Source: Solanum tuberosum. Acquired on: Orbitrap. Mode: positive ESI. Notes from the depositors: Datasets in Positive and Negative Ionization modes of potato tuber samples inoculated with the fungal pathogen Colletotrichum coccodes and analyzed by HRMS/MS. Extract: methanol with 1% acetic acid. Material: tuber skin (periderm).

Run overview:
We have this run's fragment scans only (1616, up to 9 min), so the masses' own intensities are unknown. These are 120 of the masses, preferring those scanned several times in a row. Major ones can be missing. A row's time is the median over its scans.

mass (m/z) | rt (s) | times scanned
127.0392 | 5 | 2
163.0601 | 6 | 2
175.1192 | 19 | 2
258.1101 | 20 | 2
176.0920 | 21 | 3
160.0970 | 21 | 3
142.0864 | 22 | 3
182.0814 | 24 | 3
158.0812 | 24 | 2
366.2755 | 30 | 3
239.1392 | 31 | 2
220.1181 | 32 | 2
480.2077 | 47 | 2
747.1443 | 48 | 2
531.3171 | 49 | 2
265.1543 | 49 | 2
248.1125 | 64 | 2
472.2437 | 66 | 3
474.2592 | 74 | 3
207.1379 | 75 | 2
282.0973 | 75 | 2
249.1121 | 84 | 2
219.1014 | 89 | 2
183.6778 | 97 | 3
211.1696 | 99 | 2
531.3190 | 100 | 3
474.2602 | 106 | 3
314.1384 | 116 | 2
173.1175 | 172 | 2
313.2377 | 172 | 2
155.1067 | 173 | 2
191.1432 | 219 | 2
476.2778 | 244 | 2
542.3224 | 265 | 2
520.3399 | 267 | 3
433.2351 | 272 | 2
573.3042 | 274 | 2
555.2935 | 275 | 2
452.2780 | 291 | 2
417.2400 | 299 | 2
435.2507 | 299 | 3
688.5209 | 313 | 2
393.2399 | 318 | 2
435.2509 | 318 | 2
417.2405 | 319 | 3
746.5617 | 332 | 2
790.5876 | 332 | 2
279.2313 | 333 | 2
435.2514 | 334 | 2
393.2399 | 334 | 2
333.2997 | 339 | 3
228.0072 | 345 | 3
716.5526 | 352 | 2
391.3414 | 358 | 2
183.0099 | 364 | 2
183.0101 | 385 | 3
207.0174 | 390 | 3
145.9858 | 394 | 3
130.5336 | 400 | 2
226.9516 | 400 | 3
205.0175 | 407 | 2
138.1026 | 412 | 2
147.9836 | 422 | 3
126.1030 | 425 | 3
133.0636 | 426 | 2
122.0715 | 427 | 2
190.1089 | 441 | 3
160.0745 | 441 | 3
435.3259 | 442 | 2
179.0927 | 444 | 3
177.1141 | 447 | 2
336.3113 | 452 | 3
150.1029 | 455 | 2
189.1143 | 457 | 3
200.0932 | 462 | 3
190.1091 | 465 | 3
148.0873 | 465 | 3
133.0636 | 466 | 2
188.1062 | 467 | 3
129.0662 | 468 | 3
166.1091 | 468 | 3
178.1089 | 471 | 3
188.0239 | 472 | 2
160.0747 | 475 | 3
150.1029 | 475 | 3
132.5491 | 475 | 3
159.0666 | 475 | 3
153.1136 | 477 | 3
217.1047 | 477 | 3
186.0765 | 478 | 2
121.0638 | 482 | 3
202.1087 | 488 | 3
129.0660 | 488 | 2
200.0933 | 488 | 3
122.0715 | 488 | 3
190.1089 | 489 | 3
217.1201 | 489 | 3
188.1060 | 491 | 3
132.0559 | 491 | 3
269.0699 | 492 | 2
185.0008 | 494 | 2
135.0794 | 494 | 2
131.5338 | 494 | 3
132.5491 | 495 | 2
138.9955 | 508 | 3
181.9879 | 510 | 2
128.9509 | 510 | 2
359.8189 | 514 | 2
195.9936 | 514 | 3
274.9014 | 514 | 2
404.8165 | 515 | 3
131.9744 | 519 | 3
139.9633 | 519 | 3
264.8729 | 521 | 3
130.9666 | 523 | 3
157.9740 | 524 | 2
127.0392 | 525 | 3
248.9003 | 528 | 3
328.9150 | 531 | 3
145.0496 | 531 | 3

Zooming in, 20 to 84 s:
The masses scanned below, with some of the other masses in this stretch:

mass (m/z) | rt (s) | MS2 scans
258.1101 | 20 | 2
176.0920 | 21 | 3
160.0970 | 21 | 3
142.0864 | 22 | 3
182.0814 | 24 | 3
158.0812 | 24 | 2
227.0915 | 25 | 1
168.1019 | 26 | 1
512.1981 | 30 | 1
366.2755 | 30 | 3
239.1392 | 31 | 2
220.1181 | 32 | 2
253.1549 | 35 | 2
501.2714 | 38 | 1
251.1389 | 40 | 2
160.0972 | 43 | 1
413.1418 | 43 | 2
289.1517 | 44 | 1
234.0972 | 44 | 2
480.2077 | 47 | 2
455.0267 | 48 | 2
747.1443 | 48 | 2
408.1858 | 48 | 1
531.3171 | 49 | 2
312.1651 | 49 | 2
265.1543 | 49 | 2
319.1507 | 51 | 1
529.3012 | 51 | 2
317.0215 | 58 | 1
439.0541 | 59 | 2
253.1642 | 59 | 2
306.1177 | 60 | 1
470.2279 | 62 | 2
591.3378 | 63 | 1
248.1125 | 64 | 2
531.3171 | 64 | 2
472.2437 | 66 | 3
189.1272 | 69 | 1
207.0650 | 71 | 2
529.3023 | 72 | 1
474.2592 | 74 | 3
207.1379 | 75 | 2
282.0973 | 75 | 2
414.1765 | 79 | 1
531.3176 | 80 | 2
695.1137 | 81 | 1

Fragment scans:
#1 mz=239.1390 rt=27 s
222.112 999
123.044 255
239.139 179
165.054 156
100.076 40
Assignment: Likely N-(3-aminopropyl)-3-(3,4-dihydroxyphenyl)propanimidic acid, NCCCNC(=O)CCc1ccc(O)c(O)c1 (C12H18N2O3, [M+H]+). (p = 0.72).
Possible structures for C12H18N2O3 [M+H]+ (probability): N-(3-aminopropyl)-3-(3,4-dihydroxyphenyl)propanimidic acid, NCCCNC(=O)CCc1ccc(O)c(O)c1 0.72; other 0.28
Annotated peaks: 239.139 C12H19N2O3+ (precursor); 222.112 C12H16NO3+; 165.054 C9H9O3+; 123.044 C7H7O2+; 100.076 C5H10NO+

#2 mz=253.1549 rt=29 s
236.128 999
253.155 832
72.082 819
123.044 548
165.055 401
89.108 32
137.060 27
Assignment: Likely N-(4-aminobutyl)-3-(3,4-dihydroxyphenyl)propanimidic acid, NCCCCNC(=O)CCc1ccc(O)c(O)c1 (C13H20N2O3, [M+H]+). (p = 0.77).
Possible structures for C13H20N2O3 [M+H]+ (probability): N-(4-aminobutyl)-3-(3,4-dihydroxyphenyl)propanimidic acid, NCCCCNC(=O)CCc1ccc(O)c(O)c1 0.77; other 0.23
Annotated peaks: 253.155 C13H21N2O3+ (precursor); 236.128 C13H18NO3+; 165.055 C9H9O3+; 123.044 C7H7O2+; 72.082 C4H10N+

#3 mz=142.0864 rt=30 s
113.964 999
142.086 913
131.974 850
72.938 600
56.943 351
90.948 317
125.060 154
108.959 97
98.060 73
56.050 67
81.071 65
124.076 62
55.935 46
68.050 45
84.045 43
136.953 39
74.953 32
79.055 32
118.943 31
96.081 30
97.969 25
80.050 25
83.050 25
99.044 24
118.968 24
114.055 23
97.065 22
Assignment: Tentative composition C7H12NO2+. Much of the strong signal is not assigned to this ion.

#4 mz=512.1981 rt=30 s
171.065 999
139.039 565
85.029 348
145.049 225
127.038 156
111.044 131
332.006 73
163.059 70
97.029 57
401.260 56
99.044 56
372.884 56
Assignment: Likely formula C20H30O14 ([M+NH4]+, ion C20H34NO14+). (p = 0.99).
Annotated peaks: 145.049 C6H9O4+; 139.039 C7H7O3+; 127.038 C6H7O3+; 111.044 C6H7O2+; 99.044 C5H7O2+; 97.029 C5H5O2+; 85.029 C4H5O2+

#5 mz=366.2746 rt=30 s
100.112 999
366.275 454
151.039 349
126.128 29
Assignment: Likely formula C20H35N3O3 ([M+H]+, ion C20H36N3O3+). (p = 0.76).
Possible structures for C20H35N3O3 [M+H]+ (probability): COc1cc(C(=O)N(CCCCN(C)C)CCCCN(C)C)ccc1O (in silico) 0.20; other 0.80
Annotated peaks: 366.275 C20H36N3O3+ (precursor); 151.039 C8H7O3+; 100.112 C6H14N+

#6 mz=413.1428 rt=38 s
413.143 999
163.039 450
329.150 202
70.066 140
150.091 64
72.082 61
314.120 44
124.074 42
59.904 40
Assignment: Tentatively N6-Threonylcarbamoyladenosine, CC(O)C(NC(=O)Nc1ncnc2c1ncn2C1OC(CO)C(O)C1O)C(=O)O (C15H20N6O8, [M+H]+). This scan alone may not settle the call. (p = 0.64).
Possible structures for C15H20N6O8 [M+H]+ (probability): N6-Threonylcarbamoyladenosine, CC(O)C(NC(=O)Nc1ncnc2c1ncn2C1OC(CO)C(O)C1O)C(=O)O 0.64; other 0.36
Annotated peaks: 413.143 C15H21N6O8+ (precursor); 163.039 C9H7O3+; 150.091 C9H12NO+; 72.082 C4H10N+; 70.066 C4H8N+

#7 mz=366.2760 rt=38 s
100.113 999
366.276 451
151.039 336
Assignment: Likely formula C20H35N3O3 ([M+H]+, ion C20H36N3O3+). (p = 0.76).
Possible structures for C20H35N3O3 [M+H]+ (probability): COc1cc(C(=O)N(CCCCN(C)C)CCCCN(C)C)ccc1O (in silico) 0.20; other 0.80
Annotated peaks: 366.276 C20H36N3O3+ (precursor); 151.039 C8H7O3+; 100.113 C6H14N+

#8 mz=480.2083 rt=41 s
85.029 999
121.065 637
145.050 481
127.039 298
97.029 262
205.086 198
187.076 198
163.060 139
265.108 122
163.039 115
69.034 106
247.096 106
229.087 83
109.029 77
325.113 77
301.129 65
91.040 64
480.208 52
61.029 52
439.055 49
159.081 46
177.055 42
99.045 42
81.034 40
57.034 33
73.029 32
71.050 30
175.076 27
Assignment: Tentatively OCC1OC(OCCc2ccc(OC3OC(CO)C(O)C(O)C3O)cc2)C(O)C(O)C1O or a related isomer (C20H30O12, [M+NH4]+). (p = 0.52).
Annotated peaks: 480.208 C20H34NO12+ (precursor); 325.113 C12H21O10+; 301.129 C14H21O7+; 247.096 C14H15O4+; 229.087 C14H13O3+; 205.086 C12H13O3+; 187.076 C12H11O2+; 177.055 C10H9O3+; 163.060 C6H11O5+; 163.039 C9H7O3+; 159.081 C11H11O+; 145.050 C6H9O4+; 127.039 C6H7O3+; 121.065 C8H9O+; 109.029 C6H5O2+; 99.045 C5H7O2+; 97.029 C5H5O2+; 91.040 C3H7O3+; 85.029 C4H5O2+; 81.034 C5H5O+; 69.034 C4H5O+; 61.029 C2H5O2+

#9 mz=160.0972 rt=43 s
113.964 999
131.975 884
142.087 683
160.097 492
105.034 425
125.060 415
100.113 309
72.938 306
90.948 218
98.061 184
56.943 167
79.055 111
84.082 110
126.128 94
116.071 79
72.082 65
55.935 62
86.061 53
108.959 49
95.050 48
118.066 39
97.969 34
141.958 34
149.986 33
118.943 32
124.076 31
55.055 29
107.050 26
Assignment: Tentative composition C7H14NO3+. Much of the strong signal is not assigned to this ion.

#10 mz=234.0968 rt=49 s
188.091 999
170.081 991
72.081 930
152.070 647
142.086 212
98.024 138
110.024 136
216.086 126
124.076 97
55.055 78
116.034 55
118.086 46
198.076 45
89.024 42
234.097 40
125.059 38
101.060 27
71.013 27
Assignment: Tentatively CC(C)C(NC(=O)C(O)CC(=O)O)C(=O)O (C9H15NO6, [M+H]+). (p = 0.56).
Possible structures for C9H15NO6 [M+H]+ (probability): CC(C)C(NC(=O)C(O)CC(=O)O)C(=O)O 0.56; CC(C)C(NC(=O)CC(O)C(=O)O)C(=O)O 0.15; other 0.29
Annotated peaks: 234.097 C9H16NO6+ (precursor); 216.086 C9H14NO5+; 198.076 C9H12NO4+; 188.091 C8H14NO4+; 170.081 C8H12NO3+; 152.070 C8H10NO2+; 142.086 C7H12NO2+; 124.076 C7H10NO+; 118.086 C5H12NO2+; 116.034 C4H6NO3+; 110.024 C5H4NO2+; 98.024 C4H4NO2+; 89.024 C3H5O3+; 72.081 C4H10N+; 55.055 C4H7+

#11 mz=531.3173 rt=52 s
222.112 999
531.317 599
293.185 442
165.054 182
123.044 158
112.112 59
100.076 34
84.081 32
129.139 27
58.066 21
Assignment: Likely Kukoamine A, O=C(CCc1ccc(O)c(O)c1)NCCCNCCCCNCCCNC(=O)CCc1ccc(O)c(O)c1 (C28H42N4O6, [M+H]+). (p = 0.82).
Possible structures for C28H42N4O6 [M+H]+ (probability): Kukoamine A, O=C(CCc1ccc(O)c(O)c1)NCCCNCCCCNCCCNC(=O)CCc1ccc(O)c(O)c1 0.82; Kukoamine B, NCCCN(CCCCNCCCNC(=O)CCc1ccc(O)c(O)c1)C(=O)CCc1ccc(O)c(O)c1 0.14; other 0.04
Annotated peaks: 531.317 C28H43N4O6+ (precursor); 293.185 C16H25N2O3+; 165.054 C9H9O3+; 123.044 C7H7O2+; 112.112 C7H14N+

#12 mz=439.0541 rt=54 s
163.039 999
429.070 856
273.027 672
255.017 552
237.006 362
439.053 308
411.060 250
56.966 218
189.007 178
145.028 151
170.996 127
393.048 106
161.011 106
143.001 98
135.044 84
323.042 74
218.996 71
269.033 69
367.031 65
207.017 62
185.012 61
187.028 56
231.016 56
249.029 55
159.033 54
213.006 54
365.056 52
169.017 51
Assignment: Reads as calcium adduct ion (CaC17H19O11+). (p = 0.75)

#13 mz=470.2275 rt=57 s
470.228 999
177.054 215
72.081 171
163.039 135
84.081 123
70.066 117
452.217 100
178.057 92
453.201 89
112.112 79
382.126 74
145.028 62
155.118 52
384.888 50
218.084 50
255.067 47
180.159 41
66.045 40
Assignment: Likely formula C25H31N3O6 ([M+H]+, ion C25H32N3O6+). (p = 0.78).
Annotated peaks: 470.228 C25H32N3O6+ (precursor); 453.201 C25H29N2O6+; 452.217 C25H30N3O5+; 255.067 C15H11O4+; 218.084 C15H10N2+•; 177.054 C8H7N3O2+•; 163.039 C9H7O3+; 155.118 C8H15N2O+; 112.112 C7H14N+; 84.081 C5H10N+; 72.081 C4H10N+; 70.066 C4H8N+

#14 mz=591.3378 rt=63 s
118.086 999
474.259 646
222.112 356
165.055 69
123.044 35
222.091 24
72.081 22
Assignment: Tentative composition C30H47N4O8+. This ion alone may not settle the call. (p = 0.55).
Annotated peaks: 474.259 C25H36N3O6+; 165.055 C9H9O3+; 118.086 C5H12NO2+

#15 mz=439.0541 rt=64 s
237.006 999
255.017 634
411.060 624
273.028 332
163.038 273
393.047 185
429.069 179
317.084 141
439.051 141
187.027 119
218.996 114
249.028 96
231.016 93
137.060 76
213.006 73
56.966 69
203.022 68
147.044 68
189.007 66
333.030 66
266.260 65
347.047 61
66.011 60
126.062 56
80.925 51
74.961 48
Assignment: Reads as metal adduct ion. (p = 0.61)

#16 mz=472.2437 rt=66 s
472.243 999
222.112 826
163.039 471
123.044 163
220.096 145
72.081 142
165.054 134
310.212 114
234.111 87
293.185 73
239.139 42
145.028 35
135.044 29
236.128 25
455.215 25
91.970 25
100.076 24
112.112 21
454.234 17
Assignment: Tentatively O=C(C=Cc1ccc(O)c(O)c1)NCCCCNCCCNC(=O)CCc1ccc(O)c(O)c1 (C25H33N3O6, [M+H]+). (p = 0.57).
Possible structures for C25H33N3O6 [M+H]+ (probability): O=C(C=Cc1ccc(O)c(O)c1)NCCCCNCCCNC(=O)CCc1ccc(O)c(O)c1 0.57; other 0.43
Annotated peaks: 472.243 C25H34N3O6+ (precursor); 239.139 C12H19N2O3+; 222.112 C12H16NO3+; 220.096 C12H14NO3+; 165.054 C9H9O3+; 163.039 C9H7O3+; 145.028 C9H5O2+; 123.044 C7H7O2+; 72.081 C4H10N+

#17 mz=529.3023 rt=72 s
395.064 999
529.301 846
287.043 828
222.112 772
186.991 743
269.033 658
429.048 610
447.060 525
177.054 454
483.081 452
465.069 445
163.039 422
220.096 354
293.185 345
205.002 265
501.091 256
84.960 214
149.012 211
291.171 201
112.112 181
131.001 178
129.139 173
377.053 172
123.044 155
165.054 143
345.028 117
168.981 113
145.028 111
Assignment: Likely formula C28H40N4O6 ([M+H]+, ion C28H41N4O6+). (p = 0.90).
Possible structures for C28H40N4O6 [M+H]+ (probability): O=C(C=Cc1ccc(O)c(O)c1)NCCCNCCCCNCCCNC(=O)CCc1ccc(O)c(O)c1 (in silico) 0.13; NCCCN(CCCCNCCCNC(=O)CCc1ccc(O)c(O)c1)C(=O)C=Cc1ccc(O)c(O)c1 (in silico) 0.06; NCCCNCCCCN(CCCNC(=O)C=Cc1ccc(O)c(O)c1)C(=O)CCc1ccc(O)c(O)c1 (in silico) 0.03; other 0.78
Annotated peaks: 529.301 C28H41N4O6+ (precursor); 293.185 C16H25N2O3+; 291.171 C16H23N2O3+; 222.112 C10H14N4O2+•; 177.054 C10H9O3+; 165.054 C7H7N3O2+•; 163.039 C9H7O3+; 145.028 C9H5O2+; 129.139 C7H17N2+; 123.044 C7H7O2+; 112.112 C7H14N+

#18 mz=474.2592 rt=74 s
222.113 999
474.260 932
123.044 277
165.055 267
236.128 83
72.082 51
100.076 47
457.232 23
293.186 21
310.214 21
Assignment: Likely Di-dihydrocaffeoyl spermidine, O=C(CCc1ccc(O)c(O)c1)NCCCCNCCCNC(=O)CCc1ccc(O)c(O)c1 (C25H35N3O6, [M+H]+). (p = 0.82).
Possible structures for C25H35N3O6 [M+H]+ (probability): Di-dihydrocaffeoyl spermidine, O=C(CCc1ccc(O)c(O)c1)NCCCCNCCCNC(=O)CCc1ccc(O)c(O)c1 0.82; NCCCCN(CCCNC(=O)CCc1ccc(O)c(O)c1)C(=O)CCc1ccc(O)c(O)c1 0.06; NCCCNCCCCN(C(=O)CCc1ccc(O)c(O)c1)C(=O)CCc1ccc(O)c(O)c1 0.03; NCCCN(CCCCNC(=O)CCc1ccc(O)c(O)c1)C(=O)CCc1ccc(O)c(O)c1 0.03; other 0.06
Annotated peaks: 474.260 C25H36N3O6+ (precursor); 236.128 C13H18NO3+; 222.113 C12H16NO3+; 165.055 C9H9O3+; 123.044 C7H7O2+; 100.076 C5H10NO+; 72.082 C4H10N+

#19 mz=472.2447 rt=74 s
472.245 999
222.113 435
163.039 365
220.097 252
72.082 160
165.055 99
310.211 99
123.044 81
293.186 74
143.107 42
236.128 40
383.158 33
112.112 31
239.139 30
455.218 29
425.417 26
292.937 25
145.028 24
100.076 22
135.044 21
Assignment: Tentatively O=C(C=Cc1ccc(O)c(O)c1)NCCCCNCCCNC(=O)CCc1ccc(O)c(O)c1 (C25H33N3O6, [M+H]+). (p = 0.57).
Possible structures for C25H33N3O6 [M+H]+ (probability): O=C(C=Cc1ccc(O)c(O)c1)NCCCCNCCCNC(=O)CCc1ccc(O)c(O)c1 0.57; other 0.43
Annotated peaks: 472.245 C25H34N3O6+ (precursor); 455.218 C25H31N2O6+; 293.186 C16H25N2O3+; 239.139 C12H19N2O3+; 236.128 C13H18NO3+; 222.113 C12H16NO3+; 220.097 C12H14NO3+; 165.055 C9H9O3+; 163.039 C9H7O3+; 145.028 C9H5O2+; 143.107 C8H15O2+; 135.044 C8H7O2+; 123.044 C7H7O2+; 112.112 C7H14N+; 100.076 C5H10NO+; 72.082 C4H10N+

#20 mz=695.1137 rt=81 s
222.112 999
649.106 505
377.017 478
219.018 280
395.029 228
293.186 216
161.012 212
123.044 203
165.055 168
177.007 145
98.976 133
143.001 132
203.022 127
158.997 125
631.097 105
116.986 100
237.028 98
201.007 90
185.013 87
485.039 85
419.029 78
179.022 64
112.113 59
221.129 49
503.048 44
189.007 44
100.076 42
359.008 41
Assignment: Neutral losses: CH2O2 + H2O to 631.097. By mass alone: 123.044 C7H7O2+, 112.113 C7H14N+.

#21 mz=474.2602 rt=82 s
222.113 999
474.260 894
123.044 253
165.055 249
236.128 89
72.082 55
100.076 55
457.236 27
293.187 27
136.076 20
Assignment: Likely Di-dihydrocaffeoyl spermidine, O=C(CCc1ccc(O)c(O)c1)NCCCCNCCCNC(=O)CCc1ccc(O)c(O)c1 (C25H35N3O6, [M+H]+). (p = 0.82).
Possible structures for C25H35N3O6 [M+H]+ (probability): Di-dihydrocaffeoyl spermidine, O=C(CCc1ccc(O)c(O)c1)NCCCCNCCCNC(=O)CCc1ccc(O)c(O)c1 0.82; NCCCCN(CCCNC(=O)CCc1ccc(O)c(O)c1)C(=O)CCc1ccc(O)c(O)c1 0.06; NCCCNCCCCN(C(=O)CCc1ccc(O)c(O)c1)C(=O)CCc1ccc(O)c(O)c1 0.03; NCCCN(CCCCNC(=O)CCc1ccc(O)c(O)c1)C(=O)CCc1ccc(O)c(O)c1 0.03; other 0.06
Annotated peaks: 474.260 C25H36N3O6+ (precursor); 236.128 C13H18NO3+; 222.113 C12H16NO3+; 165.055 C9H9O3+; 123.044 C7H7O2+; 100.076 C5H10NO+; 72.082 C4H10N+

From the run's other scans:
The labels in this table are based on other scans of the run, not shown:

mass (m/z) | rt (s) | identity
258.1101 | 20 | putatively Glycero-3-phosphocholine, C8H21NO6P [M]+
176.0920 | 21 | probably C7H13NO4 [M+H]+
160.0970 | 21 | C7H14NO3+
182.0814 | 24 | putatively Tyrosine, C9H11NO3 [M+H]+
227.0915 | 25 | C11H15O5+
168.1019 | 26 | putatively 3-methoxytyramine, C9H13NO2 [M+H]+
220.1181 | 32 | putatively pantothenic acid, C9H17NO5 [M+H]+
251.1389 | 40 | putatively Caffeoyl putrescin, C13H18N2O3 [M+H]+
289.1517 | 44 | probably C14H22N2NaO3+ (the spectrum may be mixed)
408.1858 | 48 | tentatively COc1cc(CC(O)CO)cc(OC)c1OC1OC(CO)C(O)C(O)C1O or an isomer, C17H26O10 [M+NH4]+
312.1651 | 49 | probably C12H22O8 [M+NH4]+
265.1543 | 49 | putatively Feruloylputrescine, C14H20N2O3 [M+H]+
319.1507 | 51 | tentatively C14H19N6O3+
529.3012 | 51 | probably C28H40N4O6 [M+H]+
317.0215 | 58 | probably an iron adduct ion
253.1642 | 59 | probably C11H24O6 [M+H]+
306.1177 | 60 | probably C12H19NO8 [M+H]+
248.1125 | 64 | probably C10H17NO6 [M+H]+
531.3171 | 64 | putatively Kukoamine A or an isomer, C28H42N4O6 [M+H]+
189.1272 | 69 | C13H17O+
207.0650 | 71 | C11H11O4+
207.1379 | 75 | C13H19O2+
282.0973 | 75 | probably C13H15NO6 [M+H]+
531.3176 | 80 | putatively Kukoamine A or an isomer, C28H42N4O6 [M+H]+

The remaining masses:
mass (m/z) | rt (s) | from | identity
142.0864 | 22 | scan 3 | tentatively C7H12NO2+ (the spectrum may be mixed)
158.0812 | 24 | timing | probably [M+H-H2O]+ of the molecule that gives 176.0920 (C7H13NO4)
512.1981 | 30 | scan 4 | probably C20H30O14 [M+NH4]+
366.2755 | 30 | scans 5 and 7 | probably C20H35N3O3 [M+H]+
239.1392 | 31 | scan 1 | likely N-(3-aminopropyl)-3-(3,4-dihydroxyphenyl)propanimidic acid, C12H18N2O3 [M+H]+
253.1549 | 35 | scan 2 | likely N-(4-aminobutyl)-3-(3,4-dihydroxyphenyl)propanimidic acid, C13H20N2O3 [M+H]+
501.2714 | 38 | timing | probably [2M+H]+ of the molecule that gives 251.1389 (putatively Caffeoyl putrescin)
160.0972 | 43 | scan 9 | tentatively C7H14NO3+ (the spectrum may be mixed)
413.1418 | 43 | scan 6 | tentatively N6-Threonylcarbamoyladenosine, C15H20N6O8 [M+H]+
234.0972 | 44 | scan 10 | tentatively CC(C)C(NC(=O)C(O)CC(=O)O)C(=O)O, C9H15NO6 [M+H]+
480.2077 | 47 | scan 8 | tentatively OCC1OC(OCCc2ccc(OC3OC(CO)C(O)C(O)C3O)cc2)C(O)C(O)C1O or an isomer, C20H30O12 [M+NH4]+
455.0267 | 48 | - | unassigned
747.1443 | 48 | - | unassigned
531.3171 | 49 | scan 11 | likely Kukoamine A, C28H42N4O6 [M+H]+
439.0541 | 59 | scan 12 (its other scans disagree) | probably a calcium adduct ion
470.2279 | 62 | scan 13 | probably C25H31N3O6 [M+H]+
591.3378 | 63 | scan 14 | tentatively C30H47N4O8+
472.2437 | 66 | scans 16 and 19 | tentatively O=C(C=Cc1ccc(O)c(O)c1)NCCCCNCCCNC(=O)CCc1ccc(O)c(O)c1, C25H33N3O6 [M+H]+
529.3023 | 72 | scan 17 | probably C28H40N4O6 [M+H]+
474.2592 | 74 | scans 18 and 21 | likely Di-dihydrocaffeoyl spermidine, C25H35N3O6 [M+H]+
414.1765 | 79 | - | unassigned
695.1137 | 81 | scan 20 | unassigned

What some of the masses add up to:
- At 21 s, 2 masses probably come from one molecule, C7H13NO4: 176.0920 [M+H]+ and 158.0812 [M+H-H2O]+.
- At 40 s, 2 masses probably come from one molecule, putatively Caffeoyl putrescin (C13H18N2O3): 251.1389 [M+H]+ and 501.2714 [2M+H]+.